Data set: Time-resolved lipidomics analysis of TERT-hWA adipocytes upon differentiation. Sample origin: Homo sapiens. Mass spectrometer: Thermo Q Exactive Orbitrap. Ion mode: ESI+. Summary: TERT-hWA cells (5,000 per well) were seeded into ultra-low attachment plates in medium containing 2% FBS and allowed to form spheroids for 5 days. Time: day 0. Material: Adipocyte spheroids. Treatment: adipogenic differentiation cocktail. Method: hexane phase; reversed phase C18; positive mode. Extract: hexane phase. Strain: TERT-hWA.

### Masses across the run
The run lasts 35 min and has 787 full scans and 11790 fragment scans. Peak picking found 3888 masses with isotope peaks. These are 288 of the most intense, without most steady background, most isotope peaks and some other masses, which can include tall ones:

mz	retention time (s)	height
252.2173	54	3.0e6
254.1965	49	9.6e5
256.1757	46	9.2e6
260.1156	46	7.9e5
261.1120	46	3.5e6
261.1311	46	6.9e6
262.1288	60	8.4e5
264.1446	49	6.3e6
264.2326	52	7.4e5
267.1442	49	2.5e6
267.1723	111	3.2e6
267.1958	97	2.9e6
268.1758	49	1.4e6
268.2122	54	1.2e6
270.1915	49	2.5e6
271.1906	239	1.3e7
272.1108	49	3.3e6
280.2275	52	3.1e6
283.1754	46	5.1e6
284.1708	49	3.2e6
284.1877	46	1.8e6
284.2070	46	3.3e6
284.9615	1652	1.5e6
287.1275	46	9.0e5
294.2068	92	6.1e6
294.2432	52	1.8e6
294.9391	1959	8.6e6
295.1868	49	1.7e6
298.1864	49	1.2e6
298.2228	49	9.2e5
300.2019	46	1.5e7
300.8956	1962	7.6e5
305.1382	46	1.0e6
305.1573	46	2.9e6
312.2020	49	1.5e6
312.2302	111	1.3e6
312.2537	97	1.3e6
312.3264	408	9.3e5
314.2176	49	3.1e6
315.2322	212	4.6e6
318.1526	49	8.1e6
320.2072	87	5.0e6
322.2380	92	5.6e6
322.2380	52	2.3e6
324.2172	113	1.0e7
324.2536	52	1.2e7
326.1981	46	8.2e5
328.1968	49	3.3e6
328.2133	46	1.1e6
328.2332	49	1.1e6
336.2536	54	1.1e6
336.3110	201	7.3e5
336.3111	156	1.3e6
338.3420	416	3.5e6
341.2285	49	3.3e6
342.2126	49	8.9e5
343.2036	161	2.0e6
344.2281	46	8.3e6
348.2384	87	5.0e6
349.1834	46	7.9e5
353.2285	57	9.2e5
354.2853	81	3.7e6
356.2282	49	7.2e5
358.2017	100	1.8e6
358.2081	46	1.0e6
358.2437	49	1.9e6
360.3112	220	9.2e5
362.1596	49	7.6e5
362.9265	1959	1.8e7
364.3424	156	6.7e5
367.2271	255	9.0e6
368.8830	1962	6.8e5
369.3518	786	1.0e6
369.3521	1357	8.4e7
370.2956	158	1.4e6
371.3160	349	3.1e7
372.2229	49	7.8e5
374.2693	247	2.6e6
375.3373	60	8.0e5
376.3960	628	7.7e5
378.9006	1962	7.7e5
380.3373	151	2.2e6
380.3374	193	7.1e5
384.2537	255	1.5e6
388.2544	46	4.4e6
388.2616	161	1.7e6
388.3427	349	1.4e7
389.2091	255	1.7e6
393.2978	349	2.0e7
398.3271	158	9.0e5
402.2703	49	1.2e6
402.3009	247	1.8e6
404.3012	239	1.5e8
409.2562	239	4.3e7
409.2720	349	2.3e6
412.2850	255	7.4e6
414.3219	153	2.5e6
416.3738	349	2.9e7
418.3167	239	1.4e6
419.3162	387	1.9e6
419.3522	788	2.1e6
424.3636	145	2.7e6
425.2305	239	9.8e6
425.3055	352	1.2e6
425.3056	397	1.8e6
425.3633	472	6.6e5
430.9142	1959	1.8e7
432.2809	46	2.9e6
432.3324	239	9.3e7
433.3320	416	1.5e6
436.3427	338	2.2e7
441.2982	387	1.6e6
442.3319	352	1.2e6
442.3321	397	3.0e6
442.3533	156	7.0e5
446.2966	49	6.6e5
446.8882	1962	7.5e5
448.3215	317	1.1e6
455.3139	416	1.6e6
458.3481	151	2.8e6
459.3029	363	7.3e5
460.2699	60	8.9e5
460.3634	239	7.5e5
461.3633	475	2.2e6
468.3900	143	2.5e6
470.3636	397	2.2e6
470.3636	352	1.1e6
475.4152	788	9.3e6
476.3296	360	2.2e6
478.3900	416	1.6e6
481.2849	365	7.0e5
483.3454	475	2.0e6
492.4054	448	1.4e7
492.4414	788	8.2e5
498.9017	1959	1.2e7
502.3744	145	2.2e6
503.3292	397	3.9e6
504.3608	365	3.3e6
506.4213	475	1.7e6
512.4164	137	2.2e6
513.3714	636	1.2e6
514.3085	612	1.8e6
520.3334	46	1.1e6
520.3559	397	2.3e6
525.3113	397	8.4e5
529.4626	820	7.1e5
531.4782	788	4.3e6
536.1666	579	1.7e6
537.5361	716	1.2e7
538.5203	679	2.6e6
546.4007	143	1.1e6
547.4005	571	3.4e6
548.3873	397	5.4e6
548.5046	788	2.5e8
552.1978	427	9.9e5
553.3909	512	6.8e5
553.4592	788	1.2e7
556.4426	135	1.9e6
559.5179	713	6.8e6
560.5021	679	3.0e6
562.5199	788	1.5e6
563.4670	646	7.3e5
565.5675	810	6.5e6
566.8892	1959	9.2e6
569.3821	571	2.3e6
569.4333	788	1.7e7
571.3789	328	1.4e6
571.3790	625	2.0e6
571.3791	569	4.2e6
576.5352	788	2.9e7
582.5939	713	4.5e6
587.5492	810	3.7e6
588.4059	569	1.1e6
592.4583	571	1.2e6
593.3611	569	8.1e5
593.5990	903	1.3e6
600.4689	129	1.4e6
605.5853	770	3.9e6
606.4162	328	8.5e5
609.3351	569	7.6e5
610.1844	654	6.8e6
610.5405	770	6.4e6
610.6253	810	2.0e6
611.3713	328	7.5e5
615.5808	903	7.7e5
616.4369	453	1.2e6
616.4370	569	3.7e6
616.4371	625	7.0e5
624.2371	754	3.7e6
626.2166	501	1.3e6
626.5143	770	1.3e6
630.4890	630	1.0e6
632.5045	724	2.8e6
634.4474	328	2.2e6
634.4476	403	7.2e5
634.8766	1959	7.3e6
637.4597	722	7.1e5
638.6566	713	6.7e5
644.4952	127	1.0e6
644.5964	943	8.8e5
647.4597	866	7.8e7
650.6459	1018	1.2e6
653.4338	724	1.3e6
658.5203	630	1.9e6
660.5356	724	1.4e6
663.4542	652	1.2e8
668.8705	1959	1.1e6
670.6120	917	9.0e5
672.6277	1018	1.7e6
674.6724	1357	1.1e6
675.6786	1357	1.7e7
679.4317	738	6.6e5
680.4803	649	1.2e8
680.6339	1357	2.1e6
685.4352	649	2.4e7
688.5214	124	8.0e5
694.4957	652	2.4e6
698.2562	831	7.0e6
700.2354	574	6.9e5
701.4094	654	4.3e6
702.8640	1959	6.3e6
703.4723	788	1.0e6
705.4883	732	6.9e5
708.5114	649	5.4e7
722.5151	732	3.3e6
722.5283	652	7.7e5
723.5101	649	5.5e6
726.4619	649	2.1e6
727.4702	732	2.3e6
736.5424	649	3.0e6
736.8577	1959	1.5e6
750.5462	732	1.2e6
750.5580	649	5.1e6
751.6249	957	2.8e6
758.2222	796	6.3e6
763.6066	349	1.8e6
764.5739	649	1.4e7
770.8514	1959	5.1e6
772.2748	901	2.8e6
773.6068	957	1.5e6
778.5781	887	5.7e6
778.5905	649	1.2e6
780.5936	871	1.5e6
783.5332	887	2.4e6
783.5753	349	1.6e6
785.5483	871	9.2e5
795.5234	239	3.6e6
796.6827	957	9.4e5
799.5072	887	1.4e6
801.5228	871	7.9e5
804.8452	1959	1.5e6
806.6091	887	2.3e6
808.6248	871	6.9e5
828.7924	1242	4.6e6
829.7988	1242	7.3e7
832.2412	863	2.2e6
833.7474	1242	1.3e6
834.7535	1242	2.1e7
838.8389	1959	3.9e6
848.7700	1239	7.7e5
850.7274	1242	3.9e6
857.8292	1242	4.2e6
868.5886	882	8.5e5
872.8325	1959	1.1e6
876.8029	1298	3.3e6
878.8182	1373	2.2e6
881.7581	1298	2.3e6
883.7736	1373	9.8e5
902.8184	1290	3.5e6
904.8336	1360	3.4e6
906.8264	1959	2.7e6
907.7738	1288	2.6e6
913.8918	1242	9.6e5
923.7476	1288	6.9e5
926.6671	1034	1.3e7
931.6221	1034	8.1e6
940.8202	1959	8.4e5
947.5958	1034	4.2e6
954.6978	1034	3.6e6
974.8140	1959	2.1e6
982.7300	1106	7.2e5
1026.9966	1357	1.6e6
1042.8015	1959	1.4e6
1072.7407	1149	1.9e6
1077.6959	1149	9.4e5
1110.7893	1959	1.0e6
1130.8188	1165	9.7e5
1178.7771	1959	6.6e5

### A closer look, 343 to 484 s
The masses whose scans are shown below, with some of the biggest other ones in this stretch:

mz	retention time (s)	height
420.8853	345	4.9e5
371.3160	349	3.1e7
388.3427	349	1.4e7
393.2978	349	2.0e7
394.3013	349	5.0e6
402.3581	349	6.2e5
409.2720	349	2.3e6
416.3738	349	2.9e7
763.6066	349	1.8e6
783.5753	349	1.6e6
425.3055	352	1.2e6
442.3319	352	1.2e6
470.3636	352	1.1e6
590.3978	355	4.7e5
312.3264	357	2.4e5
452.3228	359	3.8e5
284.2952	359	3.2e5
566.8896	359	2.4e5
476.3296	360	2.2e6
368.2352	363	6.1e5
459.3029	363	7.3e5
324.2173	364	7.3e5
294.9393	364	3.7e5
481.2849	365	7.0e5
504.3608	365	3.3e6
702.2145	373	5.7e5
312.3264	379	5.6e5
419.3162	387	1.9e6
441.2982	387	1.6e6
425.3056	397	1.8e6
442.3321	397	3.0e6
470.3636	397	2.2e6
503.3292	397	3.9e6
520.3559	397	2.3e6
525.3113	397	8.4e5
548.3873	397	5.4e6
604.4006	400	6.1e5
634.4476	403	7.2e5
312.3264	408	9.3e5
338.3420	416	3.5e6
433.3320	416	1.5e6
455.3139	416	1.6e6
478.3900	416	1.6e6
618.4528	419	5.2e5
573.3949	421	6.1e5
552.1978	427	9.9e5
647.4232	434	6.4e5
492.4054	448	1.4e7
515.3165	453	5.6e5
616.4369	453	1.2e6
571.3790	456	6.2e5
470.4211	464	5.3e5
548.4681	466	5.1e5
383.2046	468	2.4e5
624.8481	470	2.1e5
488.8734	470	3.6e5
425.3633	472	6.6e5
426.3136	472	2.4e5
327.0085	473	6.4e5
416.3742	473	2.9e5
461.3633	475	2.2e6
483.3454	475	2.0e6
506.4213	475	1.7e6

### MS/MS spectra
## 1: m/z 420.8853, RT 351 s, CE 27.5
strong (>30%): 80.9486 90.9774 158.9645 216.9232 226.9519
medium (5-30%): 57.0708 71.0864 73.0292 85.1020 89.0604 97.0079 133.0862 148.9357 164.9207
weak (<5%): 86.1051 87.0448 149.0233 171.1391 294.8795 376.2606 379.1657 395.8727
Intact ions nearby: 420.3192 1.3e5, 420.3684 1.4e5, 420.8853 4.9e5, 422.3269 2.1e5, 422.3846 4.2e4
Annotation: Reads as inorganic or metal-containing ion. Estimated probability 0.80.

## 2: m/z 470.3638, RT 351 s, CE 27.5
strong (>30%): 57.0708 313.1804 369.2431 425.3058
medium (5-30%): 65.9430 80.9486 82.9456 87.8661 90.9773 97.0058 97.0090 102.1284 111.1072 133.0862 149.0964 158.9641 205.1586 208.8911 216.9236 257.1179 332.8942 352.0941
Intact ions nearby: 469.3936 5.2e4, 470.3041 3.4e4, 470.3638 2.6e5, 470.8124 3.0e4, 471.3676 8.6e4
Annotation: Peaks explained: 313.1804 C20H25O3+, 57.0708 C4H9+. Best ion formula, uncertain: C30H48NO3+. Estimated probability 0.65.

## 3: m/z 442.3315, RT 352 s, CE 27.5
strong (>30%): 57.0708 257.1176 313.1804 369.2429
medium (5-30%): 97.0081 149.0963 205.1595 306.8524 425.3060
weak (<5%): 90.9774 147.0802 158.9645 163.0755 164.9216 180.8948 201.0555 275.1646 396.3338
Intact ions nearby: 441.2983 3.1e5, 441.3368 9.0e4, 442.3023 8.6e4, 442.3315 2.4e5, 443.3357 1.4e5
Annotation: Fragments: 369.2429 C24H33O3+, 313.1804 C20H25O3+, 257.1176 C16H17O3+, 57.0708 C4H9+. Likely formula C28H40O3 ([M+NH4]+, ion C28H44NO3+). Estimated probability 0.87.

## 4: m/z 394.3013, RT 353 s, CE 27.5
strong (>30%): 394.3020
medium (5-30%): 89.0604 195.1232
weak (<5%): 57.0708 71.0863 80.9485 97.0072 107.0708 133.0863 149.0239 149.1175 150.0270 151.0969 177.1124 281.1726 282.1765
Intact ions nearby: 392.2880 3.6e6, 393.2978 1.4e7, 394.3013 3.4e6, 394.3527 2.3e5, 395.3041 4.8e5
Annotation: Ion formula C22H42NaO4+; adduct and structure open. What was isolated is the M+1 isotope of that ion. Estimated probability 0.98.

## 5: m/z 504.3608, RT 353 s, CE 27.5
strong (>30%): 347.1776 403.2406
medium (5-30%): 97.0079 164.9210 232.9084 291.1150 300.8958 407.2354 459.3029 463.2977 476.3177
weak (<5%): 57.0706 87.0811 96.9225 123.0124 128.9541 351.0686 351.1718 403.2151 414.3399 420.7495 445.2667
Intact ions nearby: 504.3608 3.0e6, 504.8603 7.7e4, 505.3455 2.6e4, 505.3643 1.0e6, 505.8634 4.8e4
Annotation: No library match. Candidate ion formulas, none certain: C30H51NO3P+, score 0.35.

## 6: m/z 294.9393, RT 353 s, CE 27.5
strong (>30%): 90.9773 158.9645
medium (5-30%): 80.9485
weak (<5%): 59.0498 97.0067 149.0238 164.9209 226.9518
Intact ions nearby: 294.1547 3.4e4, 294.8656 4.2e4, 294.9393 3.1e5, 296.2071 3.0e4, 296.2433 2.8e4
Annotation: Reads as salt cluster ion. Estimated probability 0.80.

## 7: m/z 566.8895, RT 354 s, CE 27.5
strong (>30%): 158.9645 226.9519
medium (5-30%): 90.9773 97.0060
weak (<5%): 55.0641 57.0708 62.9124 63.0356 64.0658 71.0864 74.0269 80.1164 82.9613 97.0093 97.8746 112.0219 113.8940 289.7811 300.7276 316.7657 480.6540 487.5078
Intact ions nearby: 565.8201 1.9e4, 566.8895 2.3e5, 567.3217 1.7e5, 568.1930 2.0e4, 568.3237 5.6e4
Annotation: Reads as salt cluster ion. Estimated probability 0.80.

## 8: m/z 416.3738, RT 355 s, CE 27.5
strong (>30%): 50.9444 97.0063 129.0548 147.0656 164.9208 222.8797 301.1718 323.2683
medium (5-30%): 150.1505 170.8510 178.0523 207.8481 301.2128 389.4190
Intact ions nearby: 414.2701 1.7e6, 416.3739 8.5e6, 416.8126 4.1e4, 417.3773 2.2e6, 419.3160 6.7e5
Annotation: Best ion formula, uncertain: C24H50NO4+. This scan alone may not settle the call. Some main peaks are unassigned, so the spectrum may be mixed.

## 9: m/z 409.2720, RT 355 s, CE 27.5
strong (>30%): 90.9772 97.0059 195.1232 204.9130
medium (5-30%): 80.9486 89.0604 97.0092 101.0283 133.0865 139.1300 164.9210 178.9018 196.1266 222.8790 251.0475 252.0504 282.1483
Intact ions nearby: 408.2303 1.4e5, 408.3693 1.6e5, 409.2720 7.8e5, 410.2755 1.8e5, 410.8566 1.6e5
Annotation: Ion formula C22H42KO4+; adduct and structure open. This ion alone may not settle the call. Some main peaks are unassigned, so the spectrum may be mixed.

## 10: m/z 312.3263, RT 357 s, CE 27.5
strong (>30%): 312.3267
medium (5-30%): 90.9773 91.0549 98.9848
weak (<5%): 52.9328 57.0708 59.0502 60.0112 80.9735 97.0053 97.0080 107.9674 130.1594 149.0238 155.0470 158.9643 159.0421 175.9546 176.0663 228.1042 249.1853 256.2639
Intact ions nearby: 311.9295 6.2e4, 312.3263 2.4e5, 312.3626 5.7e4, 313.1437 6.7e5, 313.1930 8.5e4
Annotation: Fragment formulas: 256.2639 C16H34NO+, 130.1594 C8H20N+, 59.0502 C3H7O+, 57.0708 C4H9+. Best ion formula, uncertain: C20H42NO+.

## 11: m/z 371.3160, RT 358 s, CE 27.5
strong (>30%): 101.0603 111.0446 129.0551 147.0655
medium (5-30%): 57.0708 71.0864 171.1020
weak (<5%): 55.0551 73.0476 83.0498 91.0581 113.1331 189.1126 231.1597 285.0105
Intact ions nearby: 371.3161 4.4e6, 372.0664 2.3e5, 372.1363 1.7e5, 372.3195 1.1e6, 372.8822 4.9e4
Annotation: Elutes with scan 9, and together they fit one molecule, C22H42O4, as [M+K]+ there and [M+H]+ here. Peaks explained: 147.0655 C6H11O4+, 129.0551 C6H9O3+, 111.0446 C6H7O2+. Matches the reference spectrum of Di(2-ethylhexyl) adipate. Formula C22H42O4, ion [M+H]+, structure C(CCC(=O)OCC(CC)CCCC)CC(=O)OCC(CC)CCCC.

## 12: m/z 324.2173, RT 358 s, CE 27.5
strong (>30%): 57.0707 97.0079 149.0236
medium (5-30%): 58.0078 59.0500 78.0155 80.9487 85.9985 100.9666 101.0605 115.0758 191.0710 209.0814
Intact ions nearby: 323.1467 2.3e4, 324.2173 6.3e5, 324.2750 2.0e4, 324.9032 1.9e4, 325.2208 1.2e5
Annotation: Fragments: 209.0814 C11H13O4+, 149.0236 C8H5O3+, 57.0707 C4H9+. Likely formula C18H26O4 ([M+NH4]+, ion C18H30NO4+). Estimated probability 0.72.
Candidates for C18H26O4 [M+NH4]+, with the chance of each: 0.16 2-O-heptyl 1-O-propyl benzene-1,2-dicarboxylate, CCCCCCCOC(=O)c1ccccc1C(=O)OCCC; 0.06 CCCOC(=O)c1ccccc1C(=O)OC(C(C)C)C(C)C; 0.05 4-O-heptyl 1-O-propyl benzene-1,4-dicarboxylate, CCCCCCCOC(=O)c1ccc(C(=O)OCCC)cc1; 0.03 3-O-heptyl 1-O-propyl benzene-1,3-dicarboxylate, CCCCCCCOC(=O)c1cccc(C(=O)OCCC)c1; 0.70 other

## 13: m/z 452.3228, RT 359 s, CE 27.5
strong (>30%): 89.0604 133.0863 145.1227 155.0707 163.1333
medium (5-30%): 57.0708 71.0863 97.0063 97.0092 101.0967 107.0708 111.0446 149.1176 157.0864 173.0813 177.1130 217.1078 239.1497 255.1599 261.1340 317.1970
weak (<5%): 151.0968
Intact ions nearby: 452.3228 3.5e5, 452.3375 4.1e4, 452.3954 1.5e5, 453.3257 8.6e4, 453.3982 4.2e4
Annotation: Peaks explained: 163.1333 C8H19O3+, 145.1227 C8H17O2+, 89.0604 C4H9O2+. [M+NH4]+ of C22H42O8, probably Bis[2-(2-butoxyethoxy)ethyl] hexandioate, CCCCOCCOCCOC(=O)CCCCC(=O)OCCOCCOCCCC. Estimated probability 0.72.
Candidates for C22H42O8 [M+NH4]+, with the chance of each: 0.72 Bis[2-(2-butoxyethoxy)ethyl] hexandioate, CCCCOCCOCCOC(=O)CCCCC(=O)OCCOCCOCCCC; 0.28 other

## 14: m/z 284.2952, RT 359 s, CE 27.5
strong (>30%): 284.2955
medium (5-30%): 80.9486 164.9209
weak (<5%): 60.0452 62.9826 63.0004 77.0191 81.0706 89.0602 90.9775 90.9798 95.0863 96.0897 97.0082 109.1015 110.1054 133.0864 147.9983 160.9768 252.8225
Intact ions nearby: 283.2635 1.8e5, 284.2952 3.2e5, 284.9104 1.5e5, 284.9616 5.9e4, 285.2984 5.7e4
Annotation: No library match. No formula scored well. Small ions: 81.0706 C6H9+.

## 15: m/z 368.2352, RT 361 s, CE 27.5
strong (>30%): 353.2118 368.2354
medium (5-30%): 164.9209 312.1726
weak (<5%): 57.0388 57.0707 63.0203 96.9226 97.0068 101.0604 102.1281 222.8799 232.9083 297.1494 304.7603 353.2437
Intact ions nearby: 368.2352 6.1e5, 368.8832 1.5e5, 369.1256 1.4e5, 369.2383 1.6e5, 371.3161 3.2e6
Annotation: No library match. Candidate ion formulas, none certain: C20H35NO3P+, score 0.21.

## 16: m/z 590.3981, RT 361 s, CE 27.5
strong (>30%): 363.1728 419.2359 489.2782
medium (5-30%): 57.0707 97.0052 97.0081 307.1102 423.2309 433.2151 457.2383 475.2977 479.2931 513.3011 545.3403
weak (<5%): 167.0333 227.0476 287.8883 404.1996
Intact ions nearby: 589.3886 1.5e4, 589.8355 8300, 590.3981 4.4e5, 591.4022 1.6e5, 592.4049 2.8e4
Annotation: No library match. Candidate ion formulas, none certain: C34H57NO5P+, score 0.53. Under C34H57NO5P+: fragment formulas: 489.2782 C28H42O5P+, 479.2931 C27H44O5P+, 433.2151 C24H34O5P+, 423.2309 C23H36O5P+, 419.2359 C24H36O4P+, 363.1728 C20H28O4P+. Mass differences fit C2H7N to 545.3403.

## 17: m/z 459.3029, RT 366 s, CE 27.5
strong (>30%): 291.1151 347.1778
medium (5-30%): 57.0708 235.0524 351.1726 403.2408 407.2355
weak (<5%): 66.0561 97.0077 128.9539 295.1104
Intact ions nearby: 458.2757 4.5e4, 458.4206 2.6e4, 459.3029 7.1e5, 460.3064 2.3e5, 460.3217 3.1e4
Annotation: Assigned ions: 403.2408 C24H36O3P+, 347.1778 C20H28O3P+, 291.1151 C16H20O3P+, 235.0524 C12H12O3P+, 57.0708 C4H9+. [M+H]+ of C28H43O3P; best candidate, uncertain: bis(2,4-ditert-butylphenyl) hydrogen phosphite, CC(C)(C)c1ccc(OP(O)Oc2ccc(C(C)(C)C)cc2C(C)(C)C)c(C(C)(C)C)c1. Estimated probability 0.60. Class: Benzene and substituted derivatives.
Candidates for C28H43O3P [M+H]+, with the chance of each: 0.60 bis(2,4-ditert-butylphenyl) hydrogen phosphite, CC(C)(C)c1ccc(OP(O)Oc2ccc(C(C)(C)C)cc2C(C)(C)C)c(C(C)(C)C)c1; 0.40 other

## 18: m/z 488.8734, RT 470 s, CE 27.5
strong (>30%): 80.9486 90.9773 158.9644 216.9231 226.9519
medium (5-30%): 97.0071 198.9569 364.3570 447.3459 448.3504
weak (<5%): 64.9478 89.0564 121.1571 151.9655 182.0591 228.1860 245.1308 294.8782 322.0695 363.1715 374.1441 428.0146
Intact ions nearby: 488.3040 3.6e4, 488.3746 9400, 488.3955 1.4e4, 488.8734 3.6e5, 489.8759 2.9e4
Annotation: Reads as inorganic or metal-containing ion. Estimated probability 0.80.

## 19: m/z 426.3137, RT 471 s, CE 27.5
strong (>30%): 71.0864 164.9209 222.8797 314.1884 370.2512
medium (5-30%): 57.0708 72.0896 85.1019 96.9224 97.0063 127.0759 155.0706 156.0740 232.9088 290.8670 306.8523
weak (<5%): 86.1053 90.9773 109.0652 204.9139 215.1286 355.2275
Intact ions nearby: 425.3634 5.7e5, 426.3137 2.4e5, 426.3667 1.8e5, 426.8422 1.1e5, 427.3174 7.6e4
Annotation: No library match. No formula scored well. Mass differences fit C4H8 to 370.2512. Small ions: 155.0706 C8H11O3+, 127.0759 C7H11O2+.

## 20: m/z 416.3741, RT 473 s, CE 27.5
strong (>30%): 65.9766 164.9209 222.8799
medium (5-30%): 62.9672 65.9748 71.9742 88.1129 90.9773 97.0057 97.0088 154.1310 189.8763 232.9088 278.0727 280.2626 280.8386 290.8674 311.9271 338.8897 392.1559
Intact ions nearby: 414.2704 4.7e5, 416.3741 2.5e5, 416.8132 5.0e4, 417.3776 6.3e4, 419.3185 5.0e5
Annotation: Best ion formula, uncertain: C24H50NO4+. This scan alone may not settle the call. Some main peaks are unassigned, so the spectrum may be mixed.

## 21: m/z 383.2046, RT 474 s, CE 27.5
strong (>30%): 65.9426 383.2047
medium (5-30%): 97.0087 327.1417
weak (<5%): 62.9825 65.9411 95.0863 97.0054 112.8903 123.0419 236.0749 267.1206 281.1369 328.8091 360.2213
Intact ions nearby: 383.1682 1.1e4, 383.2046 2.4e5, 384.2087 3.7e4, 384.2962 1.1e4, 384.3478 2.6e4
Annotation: Ion formula C18H32NaO7+; adduct and structure open. This scan alone may not settle the call.

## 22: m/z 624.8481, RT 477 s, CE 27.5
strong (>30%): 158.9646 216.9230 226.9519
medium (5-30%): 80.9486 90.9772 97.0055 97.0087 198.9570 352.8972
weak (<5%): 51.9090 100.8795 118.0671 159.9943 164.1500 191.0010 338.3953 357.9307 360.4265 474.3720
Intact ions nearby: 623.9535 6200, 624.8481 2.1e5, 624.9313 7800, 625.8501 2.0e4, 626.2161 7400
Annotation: Reads as inorganic or metal-containing ion. Estimated probability 0.80.

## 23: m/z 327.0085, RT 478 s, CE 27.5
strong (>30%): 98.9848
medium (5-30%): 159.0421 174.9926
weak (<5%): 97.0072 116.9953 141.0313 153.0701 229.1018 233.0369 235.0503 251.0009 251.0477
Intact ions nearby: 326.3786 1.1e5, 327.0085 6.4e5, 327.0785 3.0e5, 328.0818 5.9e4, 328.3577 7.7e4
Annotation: Best ion formula, uncertain: C9H19Cl3O4P+.

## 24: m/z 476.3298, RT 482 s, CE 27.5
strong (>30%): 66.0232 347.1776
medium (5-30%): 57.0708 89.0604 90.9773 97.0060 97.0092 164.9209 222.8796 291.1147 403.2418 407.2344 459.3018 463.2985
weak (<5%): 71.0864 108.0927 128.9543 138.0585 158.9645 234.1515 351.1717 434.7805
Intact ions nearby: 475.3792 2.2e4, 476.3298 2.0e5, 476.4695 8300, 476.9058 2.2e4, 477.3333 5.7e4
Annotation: This mass peaks at the same time as that of scan 17, and together they fit one molecule, C28H43O3P, as [M+H]+ there and [M+NH4]+ here. [M+NH4]+ of C28H43O3P; best candidate, uncertain: bis(2,4-ditert-butylphenyl) hydrogen phosphite, CC(C)(C)c1ccc(OP(O)Oc2ccc(C(C)(C)C)cc2C(C)(C)C)c(C(C)(C)C)c1. This scan alone may not settle the call. Estimated probability 0.52.
Candidates for C28H43O3P [M+NH4]+, with the chance of each: 0.52 bis(2,4-ditert-butylphenyl) hydrogen phosphite, CC(C)(C)c1ccc(OP(O)Oc2ccc(C(C)(C)C)cc2C(C)(C)C)c(C(C)(C)C)c1; 0.48 other

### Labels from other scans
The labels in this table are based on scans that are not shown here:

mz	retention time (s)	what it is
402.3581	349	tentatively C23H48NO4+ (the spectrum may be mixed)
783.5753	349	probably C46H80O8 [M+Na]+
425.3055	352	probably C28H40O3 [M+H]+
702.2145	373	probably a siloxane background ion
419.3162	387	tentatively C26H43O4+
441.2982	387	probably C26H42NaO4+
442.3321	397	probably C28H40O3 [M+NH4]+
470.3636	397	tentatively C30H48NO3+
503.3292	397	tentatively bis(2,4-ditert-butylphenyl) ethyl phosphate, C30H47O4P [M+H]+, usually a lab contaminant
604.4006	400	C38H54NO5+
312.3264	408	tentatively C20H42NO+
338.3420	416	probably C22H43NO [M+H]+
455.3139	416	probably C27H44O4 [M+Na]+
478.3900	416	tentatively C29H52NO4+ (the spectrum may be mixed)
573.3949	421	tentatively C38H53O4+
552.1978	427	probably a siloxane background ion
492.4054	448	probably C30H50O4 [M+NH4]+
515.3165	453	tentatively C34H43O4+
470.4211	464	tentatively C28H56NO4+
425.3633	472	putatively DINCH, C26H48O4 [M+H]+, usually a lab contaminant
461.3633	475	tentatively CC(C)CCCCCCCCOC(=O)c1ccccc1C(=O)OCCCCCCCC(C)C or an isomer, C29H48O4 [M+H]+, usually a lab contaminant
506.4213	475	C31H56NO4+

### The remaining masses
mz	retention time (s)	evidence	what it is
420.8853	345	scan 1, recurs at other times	probably an inorganic or metal-containing ion (perhaps background, or a peak's tail)
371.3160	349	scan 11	putatively Di(2-ethylhexyl) adipate, C22H42O4 [M+H]+, usually a lab contaminant
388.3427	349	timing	probably [M+NH4]+ of the molecule that gives 371.3160 (putatively Di(2-ethylhexyl) adipate), usually a lab contaminant
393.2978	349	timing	probably [M+Na]+ of the molecule that gives 371.3160 (putatively Di(2-ethylhexyl) adipate), usually a lab contaminant
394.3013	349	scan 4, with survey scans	probably an isotope peak of 393.2978
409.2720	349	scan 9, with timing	probably [M+K]+ of the molecule that gives 371.3160 (putatively Di(2-ethylhexyl) adipate), usually a lab contaminant
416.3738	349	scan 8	tentatively C24H50NO4+ (the spectrum may be mixed)
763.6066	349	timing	probably [2M+Na]+ of the molecule that gives 371.3160 (putatively Di(2-ethylhexyl) adipate), usually a lab contaminant
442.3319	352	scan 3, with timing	probably [M+NH4]+ of the molecule that gives 425.3055 (C28H40O3)
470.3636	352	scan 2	tentatively C30H48NO3+
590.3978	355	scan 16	unknown
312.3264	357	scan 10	tentatively C20H42NO+
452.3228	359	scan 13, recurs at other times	likely Bis[2-(2-butoxyethoxy)ethyl] hexandioate, C22H42O8 [M+NH4]+, usually a lab contaminant (perhaps background, or a peak's tail)
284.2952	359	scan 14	unknown
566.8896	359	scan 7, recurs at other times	probably a salt cluster ion (perhaps background, or a peak's tail)
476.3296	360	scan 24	tentatively bis(2,4-ditert-butylphenyl) hydrogen phosphite, C28H43O3P [M+NH4]+, usually a lab contaminant
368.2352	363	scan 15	unknown
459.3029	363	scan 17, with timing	probably [M+H]+ of the molecule that gives 476.3296 (C28H43O3P), usually a lab contaminant
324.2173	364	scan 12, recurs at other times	probably C18H26O4 [M+NH4]+ (perhaps background, or a peak's tail)
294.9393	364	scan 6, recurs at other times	probably a salt cluster ion (perhaps background, or a peak's tail)
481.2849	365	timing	probably [M+Na]+ of the molecule that gives 476.3296 (C28H43O3P), usually a lab contaminant
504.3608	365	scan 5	unknown
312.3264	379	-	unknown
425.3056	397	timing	probably [M+H]+ of the molecule that gives 442.3321 (C28H40O3)
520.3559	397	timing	probably [M+NH4]+ of the molecule that gives 503.3292 (tentatively bis(2,4-ditert-butylphenyl) ethyl phosphate), usually a lab contaminant
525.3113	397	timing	probably [M+Na]+ of the molecule that gives 503.3292 (tentatively bis(2,4-ditert-butylphenyl) ethyl phosphate), usually a lab contaminant
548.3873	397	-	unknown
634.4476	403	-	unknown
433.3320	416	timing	probably [M+H]+ of the molecule that gives 455.3139 (C27H44O4)
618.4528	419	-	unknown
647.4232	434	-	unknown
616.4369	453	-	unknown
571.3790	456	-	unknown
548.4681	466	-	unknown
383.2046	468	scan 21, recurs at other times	probably C18H32NaO7+ (perhaps background, or a peak's tail)
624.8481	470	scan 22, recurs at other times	probably an inorganic or metal-containing ion (perhaps background, or a peak's tail)
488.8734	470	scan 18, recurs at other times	probably an inorganic or metal-containing ion (perhaps background, or a peak's tail)
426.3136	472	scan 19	unknown
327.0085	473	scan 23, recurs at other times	tentatively C9H19Cl3O4P+ (perhaps background, or a peak's tail)
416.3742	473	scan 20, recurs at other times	tentatively C24H50NO4+ (the spectrum may be mixed) (perhaps background, or a peak's tail)
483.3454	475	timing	probably [M+Na]+ of the molecule that gives 461.3633 (C29H48O4), usually a lab contaminant

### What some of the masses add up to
- At 349 s, 5 masses probably come from one molecule, putatively Di(2-ethylhexyl) adipate (C22H42O4), usually a lab contaminant: 371.3160 [M+H]+, 393.2978 [M+Na]+, 388.3427 [M+NH4]+, 409.2720 [M+K]+ and 763.6066 [2M+Na]+.
- At 352 s, 2 masses probably come from one molecule, C28H40O3: 425.3055 [M+H]+ and 442.3319 [M+NH4]+.
- At 360 s, 3 masses probably come from one molecule, tentatively bis(2,4-ditert-butylphenyl) hydrogen phosphite (C28H43O3P), usually a lab contaminant: 476.3296 [M+NH4]+, 459.3029 [M+H]+ and 481.2849 [M+Na]+.
- At 397 s, 3 masses probably come from one molecule, tentatively bis(2,4-ditert-butylphenyl) ethyl phosphate (C30H47O4P), usually a lab contaminant: 503.3292 [M+H]+, 525.3113 [M+Na]+ and 520.3559 [M+NH4]+.
- At 397 s, 2 masses probably come from one molecule, C28H40O3: 442.3321 [M+NH4]+ and 425.3056 [M+H]+.
- At 416 s, 2 masses probably come from one molecule, C27H44O4: 455.3139 [M+Na]+ and 433.3320 [M+H]+.
- At 475 s, 2 masses probably come from one molecule, tentatively CC(C)CCCCCCCCOC(=O)c1ccccc1C(=O)OCCCCCCCC(C)C or an isomer (C29H48O4), usually a lab contaminant: 461.3633 [M+H]+ and 483.3454 [M+Na]+.